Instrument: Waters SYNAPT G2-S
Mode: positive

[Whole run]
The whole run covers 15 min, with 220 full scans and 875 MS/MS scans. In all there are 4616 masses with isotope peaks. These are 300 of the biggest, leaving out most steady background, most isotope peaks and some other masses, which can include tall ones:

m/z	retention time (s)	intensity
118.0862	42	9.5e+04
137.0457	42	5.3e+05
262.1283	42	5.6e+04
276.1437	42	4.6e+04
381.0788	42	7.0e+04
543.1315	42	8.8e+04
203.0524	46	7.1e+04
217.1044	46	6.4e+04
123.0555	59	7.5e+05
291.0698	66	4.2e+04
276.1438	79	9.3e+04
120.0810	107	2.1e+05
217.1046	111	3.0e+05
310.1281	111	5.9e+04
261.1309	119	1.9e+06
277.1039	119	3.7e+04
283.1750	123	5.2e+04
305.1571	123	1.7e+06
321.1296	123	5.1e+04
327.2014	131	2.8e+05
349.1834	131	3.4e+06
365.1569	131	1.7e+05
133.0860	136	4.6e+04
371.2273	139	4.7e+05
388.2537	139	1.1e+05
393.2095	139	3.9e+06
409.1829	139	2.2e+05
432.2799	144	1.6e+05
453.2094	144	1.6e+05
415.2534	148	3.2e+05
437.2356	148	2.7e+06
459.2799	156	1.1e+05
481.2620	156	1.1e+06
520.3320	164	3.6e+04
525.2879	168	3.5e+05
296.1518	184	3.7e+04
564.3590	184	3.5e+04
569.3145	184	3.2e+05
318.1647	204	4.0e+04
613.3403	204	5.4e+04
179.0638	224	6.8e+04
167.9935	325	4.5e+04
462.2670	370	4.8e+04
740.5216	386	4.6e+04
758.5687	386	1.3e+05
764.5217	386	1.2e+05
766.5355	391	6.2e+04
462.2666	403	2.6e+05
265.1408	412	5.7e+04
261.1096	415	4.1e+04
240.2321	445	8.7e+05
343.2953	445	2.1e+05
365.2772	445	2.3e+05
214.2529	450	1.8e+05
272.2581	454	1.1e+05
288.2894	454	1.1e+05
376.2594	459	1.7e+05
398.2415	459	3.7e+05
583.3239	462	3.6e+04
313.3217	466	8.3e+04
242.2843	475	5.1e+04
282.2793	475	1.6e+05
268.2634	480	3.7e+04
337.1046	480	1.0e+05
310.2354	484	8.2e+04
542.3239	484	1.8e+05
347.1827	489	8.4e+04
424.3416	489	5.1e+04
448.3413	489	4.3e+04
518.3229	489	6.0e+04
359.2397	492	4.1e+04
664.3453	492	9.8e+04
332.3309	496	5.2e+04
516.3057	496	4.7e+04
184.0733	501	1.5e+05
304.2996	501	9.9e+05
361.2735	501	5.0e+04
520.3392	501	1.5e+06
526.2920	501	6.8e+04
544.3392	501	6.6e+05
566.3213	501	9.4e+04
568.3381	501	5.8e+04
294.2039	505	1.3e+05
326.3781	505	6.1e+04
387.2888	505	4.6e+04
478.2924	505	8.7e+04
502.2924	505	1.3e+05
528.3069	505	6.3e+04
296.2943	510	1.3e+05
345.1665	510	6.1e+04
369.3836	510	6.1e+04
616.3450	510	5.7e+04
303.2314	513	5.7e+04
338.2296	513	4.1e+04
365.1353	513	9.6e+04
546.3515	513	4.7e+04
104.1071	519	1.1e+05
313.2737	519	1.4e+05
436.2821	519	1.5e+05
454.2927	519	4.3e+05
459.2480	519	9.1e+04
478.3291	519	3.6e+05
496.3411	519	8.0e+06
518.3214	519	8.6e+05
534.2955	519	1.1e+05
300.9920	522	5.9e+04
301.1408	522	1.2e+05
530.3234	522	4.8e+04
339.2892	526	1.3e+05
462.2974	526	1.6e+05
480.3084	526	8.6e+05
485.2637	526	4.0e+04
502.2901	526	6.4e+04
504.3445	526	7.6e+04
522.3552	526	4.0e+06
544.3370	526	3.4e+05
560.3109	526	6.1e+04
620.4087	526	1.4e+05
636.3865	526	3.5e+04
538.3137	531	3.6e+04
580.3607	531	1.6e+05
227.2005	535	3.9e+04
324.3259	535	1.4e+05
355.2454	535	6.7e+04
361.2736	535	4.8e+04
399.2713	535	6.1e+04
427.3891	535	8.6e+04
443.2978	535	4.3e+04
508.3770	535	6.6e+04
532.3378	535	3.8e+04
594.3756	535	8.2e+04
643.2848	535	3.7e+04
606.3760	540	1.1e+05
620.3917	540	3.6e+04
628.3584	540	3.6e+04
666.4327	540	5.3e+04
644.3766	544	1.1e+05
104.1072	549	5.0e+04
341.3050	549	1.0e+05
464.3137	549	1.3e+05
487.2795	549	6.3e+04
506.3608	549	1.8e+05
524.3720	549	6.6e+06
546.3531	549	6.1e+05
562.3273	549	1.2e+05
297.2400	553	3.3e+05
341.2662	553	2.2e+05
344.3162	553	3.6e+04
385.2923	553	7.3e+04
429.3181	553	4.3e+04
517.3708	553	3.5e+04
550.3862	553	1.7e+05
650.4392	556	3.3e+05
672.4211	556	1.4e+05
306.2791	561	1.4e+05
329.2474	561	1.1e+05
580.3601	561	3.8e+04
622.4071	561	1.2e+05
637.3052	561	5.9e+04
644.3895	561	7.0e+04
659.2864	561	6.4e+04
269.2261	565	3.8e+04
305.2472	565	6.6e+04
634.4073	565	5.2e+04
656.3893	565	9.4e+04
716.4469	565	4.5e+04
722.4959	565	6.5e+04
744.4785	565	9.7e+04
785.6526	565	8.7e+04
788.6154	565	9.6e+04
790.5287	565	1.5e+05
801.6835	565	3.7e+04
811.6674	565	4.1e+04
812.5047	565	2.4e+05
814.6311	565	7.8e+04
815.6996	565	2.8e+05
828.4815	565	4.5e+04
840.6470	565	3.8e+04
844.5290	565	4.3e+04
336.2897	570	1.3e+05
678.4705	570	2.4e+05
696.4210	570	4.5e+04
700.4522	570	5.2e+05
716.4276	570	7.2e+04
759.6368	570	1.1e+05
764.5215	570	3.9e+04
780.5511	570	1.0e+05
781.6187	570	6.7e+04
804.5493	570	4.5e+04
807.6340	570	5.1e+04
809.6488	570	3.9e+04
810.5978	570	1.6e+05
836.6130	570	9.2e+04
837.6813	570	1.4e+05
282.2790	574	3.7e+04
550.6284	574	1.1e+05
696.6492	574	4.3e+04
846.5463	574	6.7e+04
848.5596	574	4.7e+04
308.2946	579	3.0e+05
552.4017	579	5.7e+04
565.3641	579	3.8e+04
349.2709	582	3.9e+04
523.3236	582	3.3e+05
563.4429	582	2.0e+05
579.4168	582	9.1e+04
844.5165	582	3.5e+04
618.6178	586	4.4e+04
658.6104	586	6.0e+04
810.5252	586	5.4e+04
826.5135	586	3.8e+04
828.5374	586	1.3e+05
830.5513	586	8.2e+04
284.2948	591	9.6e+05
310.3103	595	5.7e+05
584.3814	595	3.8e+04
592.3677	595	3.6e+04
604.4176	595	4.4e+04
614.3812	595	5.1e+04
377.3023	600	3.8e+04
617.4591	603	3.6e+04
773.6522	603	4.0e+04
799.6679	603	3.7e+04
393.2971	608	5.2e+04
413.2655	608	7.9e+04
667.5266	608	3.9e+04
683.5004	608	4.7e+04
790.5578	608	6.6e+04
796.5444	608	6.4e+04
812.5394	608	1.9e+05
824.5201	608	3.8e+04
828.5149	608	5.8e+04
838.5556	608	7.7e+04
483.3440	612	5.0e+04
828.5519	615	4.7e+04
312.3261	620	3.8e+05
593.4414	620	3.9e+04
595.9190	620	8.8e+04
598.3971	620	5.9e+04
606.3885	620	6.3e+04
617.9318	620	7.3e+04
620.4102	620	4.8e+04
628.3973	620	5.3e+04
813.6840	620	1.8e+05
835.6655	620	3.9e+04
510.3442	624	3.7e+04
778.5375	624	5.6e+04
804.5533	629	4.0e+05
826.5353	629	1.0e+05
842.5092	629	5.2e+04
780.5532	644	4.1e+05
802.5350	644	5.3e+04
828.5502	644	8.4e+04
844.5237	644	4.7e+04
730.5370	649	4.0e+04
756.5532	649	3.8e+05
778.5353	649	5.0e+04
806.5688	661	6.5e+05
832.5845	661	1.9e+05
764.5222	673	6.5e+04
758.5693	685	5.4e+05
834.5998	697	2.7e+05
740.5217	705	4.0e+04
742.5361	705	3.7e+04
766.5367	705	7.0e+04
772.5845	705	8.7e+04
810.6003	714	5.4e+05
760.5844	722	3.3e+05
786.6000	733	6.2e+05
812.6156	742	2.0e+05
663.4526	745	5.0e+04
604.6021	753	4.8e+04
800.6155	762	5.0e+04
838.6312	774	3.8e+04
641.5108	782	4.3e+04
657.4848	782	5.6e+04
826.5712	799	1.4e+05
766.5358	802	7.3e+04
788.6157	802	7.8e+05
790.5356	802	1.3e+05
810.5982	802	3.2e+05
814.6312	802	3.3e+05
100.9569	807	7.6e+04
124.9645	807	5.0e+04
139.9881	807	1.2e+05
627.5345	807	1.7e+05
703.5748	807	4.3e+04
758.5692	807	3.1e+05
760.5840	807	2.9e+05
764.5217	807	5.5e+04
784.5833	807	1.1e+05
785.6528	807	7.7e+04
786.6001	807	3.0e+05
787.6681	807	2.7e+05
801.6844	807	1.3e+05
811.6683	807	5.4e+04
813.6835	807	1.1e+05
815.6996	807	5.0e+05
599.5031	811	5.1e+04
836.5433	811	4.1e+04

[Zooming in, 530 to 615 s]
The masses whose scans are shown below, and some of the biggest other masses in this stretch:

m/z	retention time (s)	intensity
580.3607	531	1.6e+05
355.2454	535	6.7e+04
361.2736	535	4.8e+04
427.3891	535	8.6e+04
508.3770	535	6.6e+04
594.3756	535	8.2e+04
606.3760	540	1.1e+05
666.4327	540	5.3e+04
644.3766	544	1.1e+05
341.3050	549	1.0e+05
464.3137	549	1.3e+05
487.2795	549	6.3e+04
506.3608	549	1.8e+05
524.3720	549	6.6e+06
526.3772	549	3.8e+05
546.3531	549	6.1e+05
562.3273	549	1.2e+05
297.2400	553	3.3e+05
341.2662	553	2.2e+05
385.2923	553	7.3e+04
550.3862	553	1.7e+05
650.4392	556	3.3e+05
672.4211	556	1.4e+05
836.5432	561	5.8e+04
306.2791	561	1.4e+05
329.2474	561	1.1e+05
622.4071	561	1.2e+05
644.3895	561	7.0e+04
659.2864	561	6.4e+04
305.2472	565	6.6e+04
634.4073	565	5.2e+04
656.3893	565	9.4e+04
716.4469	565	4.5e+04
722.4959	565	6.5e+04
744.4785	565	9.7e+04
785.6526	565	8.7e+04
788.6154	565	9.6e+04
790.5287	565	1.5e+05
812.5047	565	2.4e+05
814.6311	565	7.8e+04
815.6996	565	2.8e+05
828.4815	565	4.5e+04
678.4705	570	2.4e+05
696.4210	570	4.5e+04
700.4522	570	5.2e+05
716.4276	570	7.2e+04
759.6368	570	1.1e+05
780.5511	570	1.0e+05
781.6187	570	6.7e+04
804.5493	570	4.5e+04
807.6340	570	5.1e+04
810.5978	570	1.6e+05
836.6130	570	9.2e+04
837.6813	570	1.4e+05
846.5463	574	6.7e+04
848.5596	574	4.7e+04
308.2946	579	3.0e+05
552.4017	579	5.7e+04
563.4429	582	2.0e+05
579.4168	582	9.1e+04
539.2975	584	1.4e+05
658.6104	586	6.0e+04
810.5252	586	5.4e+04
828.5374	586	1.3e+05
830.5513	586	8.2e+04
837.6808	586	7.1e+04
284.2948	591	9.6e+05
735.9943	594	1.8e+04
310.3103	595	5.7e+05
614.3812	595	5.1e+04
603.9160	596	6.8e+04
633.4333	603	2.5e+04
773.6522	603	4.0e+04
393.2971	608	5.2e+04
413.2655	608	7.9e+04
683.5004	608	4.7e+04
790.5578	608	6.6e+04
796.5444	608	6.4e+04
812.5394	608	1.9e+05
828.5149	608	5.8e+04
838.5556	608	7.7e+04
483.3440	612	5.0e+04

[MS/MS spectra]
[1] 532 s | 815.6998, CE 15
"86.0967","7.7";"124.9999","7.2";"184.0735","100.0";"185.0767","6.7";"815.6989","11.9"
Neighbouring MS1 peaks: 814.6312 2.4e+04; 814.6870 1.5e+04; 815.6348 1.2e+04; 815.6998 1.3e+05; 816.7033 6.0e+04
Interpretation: Lipid SM 42:1;O2 (C47H95N2O6P, [M+H]+); chains and positions are not fixed.
Peak formulas, by exact mass:
  86.0967 C5H12N+
  124.9999 C2H6O4P+
  815.6989 precursor

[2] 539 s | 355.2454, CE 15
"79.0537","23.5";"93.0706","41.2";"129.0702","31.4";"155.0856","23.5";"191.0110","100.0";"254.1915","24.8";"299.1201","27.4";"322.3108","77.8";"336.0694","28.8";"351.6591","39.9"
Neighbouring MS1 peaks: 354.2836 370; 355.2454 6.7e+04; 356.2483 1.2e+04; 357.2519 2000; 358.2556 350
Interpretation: No confident formula. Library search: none.

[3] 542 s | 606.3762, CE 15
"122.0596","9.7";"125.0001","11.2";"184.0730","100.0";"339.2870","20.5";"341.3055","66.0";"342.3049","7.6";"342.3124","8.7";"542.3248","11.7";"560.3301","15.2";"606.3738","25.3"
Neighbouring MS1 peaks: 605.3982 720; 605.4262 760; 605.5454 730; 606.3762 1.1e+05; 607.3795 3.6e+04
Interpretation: C30H57NO9P+; most likely C30H58NO10P as [M+H-H2O]+. No structure assigned.
Peak formulas, by exact mass:
  122.0596 C7H8NO+
  125.0001 C2H6O4P+
  341.3055 C21H41O3+
  542.3248 C28H49NO7P+
  606.3738 precursor

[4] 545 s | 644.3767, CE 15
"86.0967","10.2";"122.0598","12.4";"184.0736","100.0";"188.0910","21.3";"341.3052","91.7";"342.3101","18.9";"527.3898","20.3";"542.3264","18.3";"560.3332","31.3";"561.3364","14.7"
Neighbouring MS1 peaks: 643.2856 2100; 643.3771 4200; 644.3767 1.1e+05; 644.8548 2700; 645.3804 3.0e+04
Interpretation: Tentative composition C29H59NO12P+. The call may need more than this one scan.
Ranked candidates for C29H58NO12P [M+H]+:
  CCCCCCCCCCCCCCCCCC(=O)OCC(O)COP(=O)(O)OCCNCC1(O)OCC(O)C(O)C1O 13%
  CCCCCCCCCCCCCCCCCC(=O)OC(CO)COP(=O)(O)OCCNCC1(O)OCC(O)C(O)C1O 4%
  CCCCCCCCCCCCCCCCCC(=O)OCC(O)COP(=O)(O)OCCNC1OC(CO)C(O)C(O)C1O (in silico) 4%
  other 79%
Peak formulas, by exact mass:
  86.0967 C5H12N+
  122.0598 C7H8NO+
  188.0910 C8H14NO4+
  341.3052 C21H41O3+

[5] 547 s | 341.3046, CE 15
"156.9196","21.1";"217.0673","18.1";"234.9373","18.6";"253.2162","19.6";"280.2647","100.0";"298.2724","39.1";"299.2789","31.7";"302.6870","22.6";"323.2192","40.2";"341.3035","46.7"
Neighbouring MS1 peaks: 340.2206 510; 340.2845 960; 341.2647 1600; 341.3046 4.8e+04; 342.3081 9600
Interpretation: Tentative composition C21H41O3+. Possibly formed in the source. Some main peaks are unassigned, so the spectrum may be mixed.

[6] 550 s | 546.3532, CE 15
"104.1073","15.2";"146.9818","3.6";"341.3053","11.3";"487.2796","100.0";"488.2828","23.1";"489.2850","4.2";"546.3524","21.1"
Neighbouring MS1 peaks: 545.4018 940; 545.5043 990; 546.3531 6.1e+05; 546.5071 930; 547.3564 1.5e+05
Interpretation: [M+Na]+ of LPC 18:0, C26H54NO7P; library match, given at the level the spectrum supports.
Peak formulas, by exact mass:
  104.1073 C5H14NO+
  146.9818 C2H5NaO4P+
  341.3053 C21H41O3+
  487.2796 C23H45NaO7P+ (C3H9N lost)
  546.3524 precursor

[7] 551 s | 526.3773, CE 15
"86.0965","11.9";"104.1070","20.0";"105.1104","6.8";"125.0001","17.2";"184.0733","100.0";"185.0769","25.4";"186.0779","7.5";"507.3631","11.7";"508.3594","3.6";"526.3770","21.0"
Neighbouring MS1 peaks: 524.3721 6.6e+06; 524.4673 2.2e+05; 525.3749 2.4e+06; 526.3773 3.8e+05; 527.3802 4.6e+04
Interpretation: Tentative composition C26H55NO7P+. What was isolated is the M+2 isotope of that ion.

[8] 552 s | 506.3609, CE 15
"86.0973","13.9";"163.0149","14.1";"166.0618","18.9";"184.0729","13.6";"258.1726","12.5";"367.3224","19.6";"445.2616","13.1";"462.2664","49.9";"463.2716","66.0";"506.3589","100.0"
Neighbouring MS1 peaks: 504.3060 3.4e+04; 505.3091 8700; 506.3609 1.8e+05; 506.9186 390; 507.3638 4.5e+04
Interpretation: Tentative composition C26H53NO6P+. This ion alone may not settle the call.

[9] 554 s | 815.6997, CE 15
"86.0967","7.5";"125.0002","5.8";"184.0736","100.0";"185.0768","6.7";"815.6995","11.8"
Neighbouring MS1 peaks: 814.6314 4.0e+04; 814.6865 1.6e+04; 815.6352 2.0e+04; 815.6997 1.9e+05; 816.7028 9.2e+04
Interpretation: Lipid SM 42:1;O2 (C47H95N2O6P, [M+H]+); chains and positions are not fixed.
Peak formulas, by exact mass:
  86.0967 C5H12N+
  125.0002 C2H6O4P+
  815.6995 precursor

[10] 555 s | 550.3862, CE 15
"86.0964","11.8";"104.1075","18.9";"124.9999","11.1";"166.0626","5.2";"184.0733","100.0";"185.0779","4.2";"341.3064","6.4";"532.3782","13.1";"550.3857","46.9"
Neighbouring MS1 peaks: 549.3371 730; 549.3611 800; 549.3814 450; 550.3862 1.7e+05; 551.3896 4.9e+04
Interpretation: LPC 20:1, C28H56NO7P, [M+H]+; lysophosphatidylcholine by its class-specific fragments. The chain is known only by its carbons and double bonds.
Peak formulas, by exact mass:
  86.0964 C5H12N+
  104.1075 C5H14NO+
  124.9999 C2H6O4P+
  166.0626 C5H13NO3P+
  532.3782 C28H55NO6P+ (H2O lost)
  550.3857 precursor

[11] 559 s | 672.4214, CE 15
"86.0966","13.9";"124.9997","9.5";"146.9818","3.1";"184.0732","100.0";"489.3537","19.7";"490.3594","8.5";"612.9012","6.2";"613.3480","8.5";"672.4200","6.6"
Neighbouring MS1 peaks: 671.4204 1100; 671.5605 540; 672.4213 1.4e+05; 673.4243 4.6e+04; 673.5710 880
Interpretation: Tentative composition C33H64NNaO9P+.
Peak formulas, by exact mass:
  86.0966 C5H12N+
  613.3480 C30H55NaO9P+ (C3H9N lost)
  672.4200 precursor

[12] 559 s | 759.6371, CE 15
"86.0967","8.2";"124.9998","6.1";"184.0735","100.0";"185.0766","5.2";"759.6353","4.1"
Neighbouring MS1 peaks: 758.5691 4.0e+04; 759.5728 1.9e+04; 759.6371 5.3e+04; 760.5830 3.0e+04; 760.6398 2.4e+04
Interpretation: Lipid SM 38:1;O2 (C43H87N2O6P, [M+H]+); chains and positions are not fixed.
Peak formulas, by exact mass:
  86.0967 C5H12N+
  124.9998 C2H6O4P+
  759.6353 precursor

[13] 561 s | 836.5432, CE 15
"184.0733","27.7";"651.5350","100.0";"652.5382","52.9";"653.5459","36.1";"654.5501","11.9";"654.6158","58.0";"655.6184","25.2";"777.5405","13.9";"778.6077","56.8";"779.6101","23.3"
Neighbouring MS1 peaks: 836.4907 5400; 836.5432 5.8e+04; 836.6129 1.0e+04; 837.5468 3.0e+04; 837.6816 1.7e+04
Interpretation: C46H79NO10P+; most likely C46H78NO10P as [M+H]+. No structure assigned.

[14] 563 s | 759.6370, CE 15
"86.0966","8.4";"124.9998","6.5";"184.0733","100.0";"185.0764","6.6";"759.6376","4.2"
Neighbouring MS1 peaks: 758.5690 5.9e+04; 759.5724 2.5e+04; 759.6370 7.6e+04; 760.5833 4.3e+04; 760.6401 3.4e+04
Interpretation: Level 3: SM 38:1;O2 | C43H87N2O6P | [M+H]+.
Peak formulas, by exact mass:
  86.0966 C5H12N+
  124.9998 C2H6O4P+
  759.6376 precursor

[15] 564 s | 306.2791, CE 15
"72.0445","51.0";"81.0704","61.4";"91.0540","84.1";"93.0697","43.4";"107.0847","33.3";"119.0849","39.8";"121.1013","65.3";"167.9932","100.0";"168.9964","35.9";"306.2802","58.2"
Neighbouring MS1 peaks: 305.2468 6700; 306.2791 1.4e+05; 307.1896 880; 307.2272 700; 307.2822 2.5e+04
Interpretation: Tentative composition C20H36NO+. The call may need more than this one scan.
Ranked candidates for C20H35NO [M+H]+:
  4-(tetradecylamino)phenol, CCCCCCCCCCCCCCNc1ccc(O)cc1 39%
  CCCCCCCCCCCCCNc1ccc(OC)cc1 5%
  4-(12-methyltridecylamino)phenol, CC(C)CCCCCCCCCCCNc1ccc(O)cc1 5%
  other 51%
Peak formulas, by exact mass:
  72.0445 C3H6NO+
  81.0704 C6H9+
  91.0540 C7H7+
  93.0697 C7H9+
  107.0847 C8H11+
  119.0849 C9H11+
  121.1013 C9H13+
  306.2802 precursor

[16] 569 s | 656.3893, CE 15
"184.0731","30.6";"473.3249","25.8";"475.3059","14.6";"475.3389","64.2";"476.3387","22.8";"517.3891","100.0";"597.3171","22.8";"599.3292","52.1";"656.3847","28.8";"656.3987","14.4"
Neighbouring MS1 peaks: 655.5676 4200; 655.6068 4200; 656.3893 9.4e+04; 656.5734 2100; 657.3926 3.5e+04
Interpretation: Neutral losses: C3H9N to 597.3171. No confident formula. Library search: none.

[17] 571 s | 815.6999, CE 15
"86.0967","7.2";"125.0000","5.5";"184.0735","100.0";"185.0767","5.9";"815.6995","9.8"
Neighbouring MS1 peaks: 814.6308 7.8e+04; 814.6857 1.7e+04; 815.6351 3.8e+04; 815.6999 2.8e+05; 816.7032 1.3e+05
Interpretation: Lipid: SM 42:1;O2 (C47H95N2O6P, [M+H]+).
Peak formulas, by exact mass:
  86.0967 C5H12N+
  125.0000 C2H6O4P+
  815.6995 precursor

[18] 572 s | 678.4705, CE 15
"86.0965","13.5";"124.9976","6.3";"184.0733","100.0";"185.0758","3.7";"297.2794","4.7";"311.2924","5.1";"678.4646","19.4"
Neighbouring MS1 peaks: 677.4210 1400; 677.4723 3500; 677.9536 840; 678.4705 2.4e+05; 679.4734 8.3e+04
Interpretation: Ion formula C35H69NO9P+; adduct and structure open.
Peak formulas, by exact mass:
  86.0965 C5H12N+
  297.2794 C19H37O2+
  678.4646 precursor

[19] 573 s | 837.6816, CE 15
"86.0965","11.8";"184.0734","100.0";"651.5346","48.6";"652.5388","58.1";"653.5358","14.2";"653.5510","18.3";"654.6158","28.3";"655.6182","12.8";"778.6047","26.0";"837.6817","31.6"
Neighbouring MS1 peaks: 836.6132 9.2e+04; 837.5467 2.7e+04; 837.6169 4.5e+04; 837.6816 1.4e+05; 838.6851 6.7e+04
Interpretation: This mass peaks at the same time as that of scan 1, and the two masses fit one molecule, C47H95N2O6P, as [M+H]+ there and [M+Na]+ here. So this ion is probably C47H95N2NaO6P+.
Peak formulas, by exact mass:
  86.0965 C5H12N+
  653.5358 C36H75N2NaO4P+
  654.6158 C42H81NNaO2+
  837.6817 precursor

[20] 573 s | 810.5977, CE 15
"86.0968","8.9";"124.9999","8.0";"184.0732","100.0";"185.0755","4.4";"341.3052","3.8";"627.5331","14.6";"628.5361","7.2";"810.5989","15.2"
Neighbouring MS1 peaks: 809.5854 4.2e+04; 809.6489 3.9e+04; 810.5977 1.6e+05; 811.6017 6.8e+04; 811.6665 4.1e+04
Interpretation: C46H85NO8P+; most likely C46H84NO8P as [M+H]+. No structure assigned.
Peak formulas, by exact mass:
  86.0968 C5H12N+
  124.9999 C2H6O4P+
  627.5331 C41H71O4+
  810.5989 precursor

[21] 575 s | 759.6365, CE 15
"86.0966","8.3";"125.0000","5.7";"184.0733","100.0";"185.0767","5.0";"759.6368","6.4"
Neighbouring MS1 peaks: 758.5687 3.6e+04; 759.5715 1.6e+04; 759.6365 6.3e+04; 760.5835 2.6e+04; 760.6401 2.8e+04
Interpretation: sphingomyelin; SM 38:1;O2; C43H87N2O6P; [M+H]+.
Peak formulas, by exact mass:
  86.0966 C5H12N+
  125.0000 C2H6O4P+
  759.6368 precursor

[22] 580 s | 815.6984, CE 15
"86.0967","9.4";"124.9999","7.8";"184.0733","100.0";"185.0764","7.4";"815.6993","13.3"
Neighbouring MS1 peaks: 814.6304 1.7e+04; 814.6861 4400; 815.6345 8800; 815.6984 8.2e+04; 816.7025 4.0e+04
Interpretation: Lipid: SM 42:1;O2 (C47H95N2O6P, [M+H]+).
Peak formulas, by exact mass:
  86.0967 C5H12N+
  124.9999 C2H6O4P+
  815.6993 precursor

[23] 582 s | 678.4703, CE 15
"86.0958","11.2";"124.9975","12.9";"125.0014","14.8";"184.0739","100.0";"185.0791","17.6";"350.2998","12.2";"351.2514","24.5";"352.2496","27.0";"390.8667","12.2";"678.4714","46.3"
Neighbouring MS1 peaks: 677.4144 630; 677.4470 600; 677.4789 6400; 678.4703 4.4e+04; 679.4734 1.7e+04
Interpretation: Ion formula C35H69NO9P+; adduct and structure open. A better scan would help confirm this.

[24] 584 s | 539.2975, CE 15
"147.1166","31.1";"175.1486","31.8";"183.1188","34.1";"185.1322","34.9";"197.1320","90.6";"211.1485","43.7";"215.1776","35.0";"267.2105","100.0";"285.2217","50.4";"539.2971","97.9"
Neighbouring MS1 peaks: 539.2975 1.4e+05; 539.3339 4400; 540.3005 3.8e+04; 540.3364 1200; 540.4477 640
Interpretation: No confident formula. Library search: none.

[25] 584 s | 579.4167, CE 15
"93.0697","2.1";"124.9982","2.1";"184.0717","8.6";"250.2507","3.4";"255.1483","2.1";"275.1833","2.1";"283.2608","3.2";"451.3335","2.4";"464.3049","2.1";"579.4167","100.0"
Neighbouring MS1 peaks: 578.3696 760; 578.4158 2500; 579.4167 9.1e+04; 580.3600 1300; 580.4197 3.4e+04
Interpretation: No confident formula. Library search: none.

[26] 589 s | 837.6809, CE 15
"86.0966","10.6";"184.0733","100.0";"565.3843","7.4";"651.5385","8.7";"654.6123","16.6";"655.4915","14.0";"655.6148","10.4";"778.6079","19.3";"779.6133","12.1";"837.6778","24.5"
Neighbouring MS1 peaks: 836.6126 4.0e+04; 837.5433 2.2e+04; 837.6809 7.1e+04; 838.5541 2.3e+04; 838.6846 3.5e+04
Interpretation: Tentative composition C47H95N2NaO6P+.
Peak formulas, by exact mass:
  86.0966 C5H12N+
  778.6079 C44H86NNaO6P+ (C3H9N lost)
  837.6778 precursor

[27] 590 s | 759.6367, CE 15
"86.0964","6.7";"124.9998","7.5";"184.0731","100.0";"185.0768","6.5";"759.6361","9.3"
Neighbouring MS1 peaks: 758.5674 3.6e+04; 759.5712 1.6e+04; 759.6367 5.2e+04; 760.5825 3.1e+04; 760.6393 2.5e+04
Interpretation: Lipid SM 38:1;O2 (C43H87N2O6P, [M+H]+); chains and positions are not fixed.
Peak formulas, by exact mass:
  86.0964 C5H12N+
  124.9998 C2H6O4P+
  759.6361 precursor

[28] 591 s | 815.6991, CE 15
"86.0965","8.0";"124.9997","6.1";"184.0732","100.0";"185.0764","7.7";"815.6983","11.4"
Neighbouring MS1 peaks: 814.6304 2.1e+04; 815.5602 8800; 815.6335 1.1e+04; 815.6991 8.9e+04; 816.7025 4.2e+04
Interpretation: [M+H]+ of SM 42:1;O2, C47H95N2O6P (rule-based lipid annotation).
Peak formulas, by exact mass:
  86.0965 C5H12N+
  124.9997 C2H6O4P+
  815.6983 precursor

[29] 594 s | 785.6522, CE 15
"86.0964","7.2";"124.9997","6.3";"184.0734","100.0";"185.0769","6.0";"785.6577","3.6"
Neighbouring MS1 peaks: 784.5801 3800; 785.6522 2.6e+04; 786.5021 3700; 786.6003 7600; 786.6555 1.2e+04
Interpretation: Lipid: SM 40:2;O2 (C45H89N2O6P, [M+H]+).
Peak formulas, by exact mass:
  86.0964 C5H12N+
  124.9997 C2H6O4P+
  785.6577 precursor

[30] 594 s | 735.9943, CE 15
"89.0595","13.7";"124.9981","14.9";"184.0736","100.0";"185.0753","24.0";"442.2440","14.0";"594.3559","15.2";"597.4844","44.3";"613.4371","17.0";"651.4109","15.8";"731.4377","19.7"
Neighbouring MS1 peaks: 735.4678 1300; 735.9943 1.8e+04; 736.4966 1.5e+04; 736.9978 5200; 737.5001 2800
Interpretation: No confident formula. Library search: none. The spectrum may be mixed.

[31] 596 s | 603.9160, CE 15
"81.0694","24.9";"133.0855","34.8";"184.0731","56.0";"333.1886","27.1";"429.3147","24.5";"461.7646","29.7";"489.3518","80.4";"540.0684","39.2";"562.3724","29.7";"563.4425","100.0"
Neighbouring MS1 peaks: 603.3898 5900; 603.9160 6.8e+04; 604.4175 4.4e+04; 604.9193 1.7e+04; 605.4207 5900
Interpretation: No confident formula. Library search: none.

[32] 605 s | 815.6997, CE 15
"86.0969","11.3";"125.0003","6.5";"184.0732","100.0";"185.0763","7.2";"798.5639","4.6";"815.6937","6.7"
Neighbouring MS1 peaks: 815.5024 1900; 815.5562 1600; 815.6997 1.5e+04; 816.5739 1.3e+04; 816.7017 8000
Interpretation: [M+H]+ of SM 42:1;O2, C47H95N2O6P (rule-based lipid annotation).
Peak formulas, by exact mass:
  86.0969 C5H12N+
  125.0003 C2H6O4P+
  815.6937 precursor

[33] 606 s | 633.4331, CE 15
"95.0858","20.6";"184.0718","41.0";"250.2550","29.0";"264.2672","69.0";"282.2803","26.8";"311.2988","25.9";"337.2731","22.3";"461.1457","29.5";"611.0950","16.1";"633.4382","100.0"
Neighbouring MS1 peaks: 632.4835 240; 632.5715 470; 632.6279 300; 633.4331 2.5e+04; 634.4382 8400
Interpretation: No confident formula. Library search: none.

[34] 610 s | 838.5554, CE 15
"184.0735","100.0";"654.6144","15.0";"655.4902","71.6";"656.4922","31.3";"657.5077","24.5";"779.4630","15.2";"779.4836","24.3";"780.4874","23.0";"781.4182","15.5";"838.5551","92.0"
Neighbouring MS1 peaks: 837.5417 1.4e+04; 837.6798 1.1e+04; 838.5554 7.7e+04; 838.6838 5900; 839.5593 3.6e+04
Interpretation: Neutral losses: C3H9N to 779.4836. No confident formula. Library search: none.

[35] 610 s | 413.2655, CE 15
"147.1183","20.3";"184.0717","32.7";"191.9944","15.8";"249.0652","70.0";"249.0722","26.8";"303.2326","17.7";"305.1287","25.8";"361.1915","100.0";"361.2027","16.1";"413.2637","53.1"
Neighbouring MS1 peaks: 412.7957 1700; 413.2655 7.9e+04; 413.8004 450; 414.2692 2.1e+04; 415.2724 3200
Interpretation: No confident formula. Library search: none.

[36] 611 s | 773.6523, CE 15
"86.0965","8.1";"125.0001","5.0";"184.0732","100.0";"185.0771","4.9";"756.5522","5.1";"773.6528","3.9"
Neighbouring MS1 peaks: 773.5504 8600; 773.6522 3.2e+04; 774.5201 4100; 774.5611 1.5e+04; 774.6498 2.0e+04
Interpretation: Lipid: SM 39:1;O2 (C44H89N2O6P, [M+H]+).
Peak formulas, by exact mass:
  86.0965 C5H12N+
  125.0001 C2H6O4P+
  773.6528 precursor

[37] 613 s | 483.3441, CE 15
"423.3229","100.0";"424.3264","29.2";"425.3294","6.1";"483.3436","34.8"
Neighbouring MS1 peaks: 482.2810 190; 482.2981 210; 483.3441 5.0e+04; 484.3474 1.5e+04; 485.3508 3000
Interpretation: C29H48NaO4+; most likely C29H48O4 as [M+Na]+. No structure assigned. Likely class: Steroids and steroid derivatives.
Ranked candidates for C29H48O4 [M+Na]+:
  CC(=O)OC1CCC2(C)C3CCC4(C)C(C(C)CCCC(C)C)CCC4C3CC(=O)C2(O)C1 16%
  CC(=O)OC1CC2C3CCC(C(C)C=CCC(C)C)C3(C)CCC2C2(C)CCC(O)CC12O (in silico) 3%
  other 81%
Peak formulas, by exact mass:
  423.3229 C27H44NaO2+ (C2H4O2 lost)
  483.3436 precursor

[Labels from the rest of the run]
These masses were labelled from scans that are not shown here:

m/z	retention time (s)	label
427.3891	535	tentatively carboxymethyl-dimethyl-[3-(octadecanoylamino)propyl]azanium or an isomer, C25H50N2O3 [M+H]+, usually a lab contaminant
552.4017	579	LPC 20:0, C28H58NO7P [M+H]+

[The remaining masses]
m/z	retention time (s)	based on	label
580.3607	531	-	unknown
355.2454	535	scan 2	unknown
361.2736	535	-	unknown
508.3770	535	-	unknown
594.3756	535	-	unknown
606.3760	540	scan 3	probably C30H58NO10P [M+H-H2O]+
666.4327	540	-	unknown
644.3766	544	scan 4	tentatively C29H59NO12P+
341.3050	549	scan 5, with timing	C21H41O3+, probably an in-source fragment of the molecule that gives 546.3531 (putatively LPC 18:0)
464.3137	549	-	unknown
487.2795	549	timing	probably an in-source fragment of the molecule that gives 546.3531 (putatively LPC 18:0)
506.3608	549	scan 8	tentatively C26H53NO6P+
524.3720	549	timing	probably [M+H]+ of the molecule that gives 546.3531 (putatively LPC 18:0)
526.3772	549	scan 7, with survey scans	probably an isotope peak of 524.3720
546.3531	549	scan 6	putatively LPC 18:0, C26H54NO7P [M+Na]+
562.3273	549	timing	probably [M+K]+ of the molecule that gives 546.3531 (putatively LPC 18:0)
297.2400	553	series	probably an ethoxylated polymer, in a series 44.026 Da apart in neutral mass
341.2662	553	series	probably an ethoxylated polymer, in a series 44.026 Da apart in neutral mass
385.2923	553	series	probably an ethoxylated polymer, in a series 44.026 Da apart in neutral mass
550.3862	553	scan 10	LPC 20:1, C28H56NO7P [M+H]+
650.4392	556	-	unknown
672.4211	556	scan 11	tentatively C33H64NNaO9P+
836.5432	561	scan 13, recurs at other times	probably C46H78NO10P [M+H]+ (perhaps background, or a peak's tail)
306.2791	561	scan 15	tentatively C20H36NO+
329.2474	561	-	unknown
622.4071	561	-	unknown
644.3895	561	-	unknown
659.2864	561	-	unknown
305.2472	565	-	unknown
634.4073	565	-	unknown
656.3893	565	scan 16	unknown
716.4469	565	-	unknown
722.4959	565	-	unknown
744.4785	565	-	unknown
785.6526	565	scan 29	SM 40:2;O2, C45H89N2O6P [M+H]+
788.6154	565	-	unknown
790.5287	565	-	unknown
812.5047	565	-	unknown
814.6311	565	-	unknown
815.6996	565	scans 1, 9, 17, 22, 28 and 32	SM 42:1;O2, C47H95N2O6P [M+H]+
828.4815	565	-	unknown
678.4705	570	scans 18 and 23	C35H69NO9P+, which with 700.4522 and 716.4276 fits [M+H]+ of C35H68NO9P
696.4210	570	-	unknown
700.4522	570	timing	probably [M+Na]+ of the molecule that gives 678.4705 (C35H68NO9P)
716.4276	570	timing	probably [M+K]+ of the molecule that gives 678.4705 (C35H68NO9P)
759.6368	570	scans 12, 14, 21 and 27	SM 38:1;O2, C43H87N2O6P [M+H]+
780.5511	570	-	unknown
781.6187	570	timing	probably [M+Na]+ of the molecule that gives 759.6368 (SM 38:1;O2)
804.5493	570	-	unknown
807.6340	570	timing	probably [M+Na]+ of the molecule that gives 785.6526 (SM 40:2;O2)
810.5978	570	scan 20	probably C46H84NO8P [M+H]+
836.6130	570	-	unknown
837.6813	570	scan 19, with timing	probably [M+Na]+ of the molecule that gives 815.6996 (SM 42:1;O2)
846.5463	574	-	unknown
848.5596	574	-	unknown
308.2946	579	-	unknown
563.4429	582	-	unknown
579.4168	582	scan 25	unknown
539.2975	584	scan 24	unknown
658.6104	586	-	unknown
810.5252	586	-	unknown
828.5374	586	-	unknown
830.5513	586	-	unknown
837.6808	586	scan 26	tentatively C47H95N2NaO6P+
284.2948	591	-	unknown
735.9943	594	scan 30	unknown
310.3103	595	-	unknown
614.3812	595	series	probably an ethoxylated polymer, in a series 44.026 Da apart in neutral mass
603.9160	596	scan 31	unknown
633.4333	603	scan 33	unknown
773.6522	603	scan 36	SM 39:1;O2, C44H89N2O6P [M+H]+
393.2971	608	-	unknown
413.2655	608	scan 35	unknown
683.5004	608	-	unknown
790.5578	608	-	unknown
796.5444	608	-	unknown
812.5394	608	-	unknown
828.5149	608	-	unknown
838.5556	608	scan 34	unknown
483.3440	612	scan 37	probably C29H48O4 [M+Na]+

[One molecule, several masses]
- At 549 s, 5 masses probably come from one molecule, putatively LPC 18:0 (C26H54NO7P): 546.3531 [M+Na]+, 524.3720 [M+H]+, 562.3273 [M+K]+, 341.3050 fragment and 487.2795 fragment.
- At 565 s, 2 masses probably come from one molecule, SM 42:1;O2 (C47H95N2O6P): 815.6996 [M+H]+ and 837.6813 [M+Na]+.
- At 565 s, 2 masses probably come from one molecule, SM 40:2;O2 (C45H89N2O6P): 785.6526 [M+H]+ and 807.6340 [M+Na]+.
- At 570 s, 2 masses probably come from one molecule, SM 38:1;O2 (C43H87N2O6P): 759.6368 [M+H]+ and 781.6187 [M+Na]+.
- At 570 s, 3 masses probably come from one molecule, C35H68NO9P: 678.4705 [M+H]+, 700.4522 [M+Na]+ and 716.4276 [M+K]+.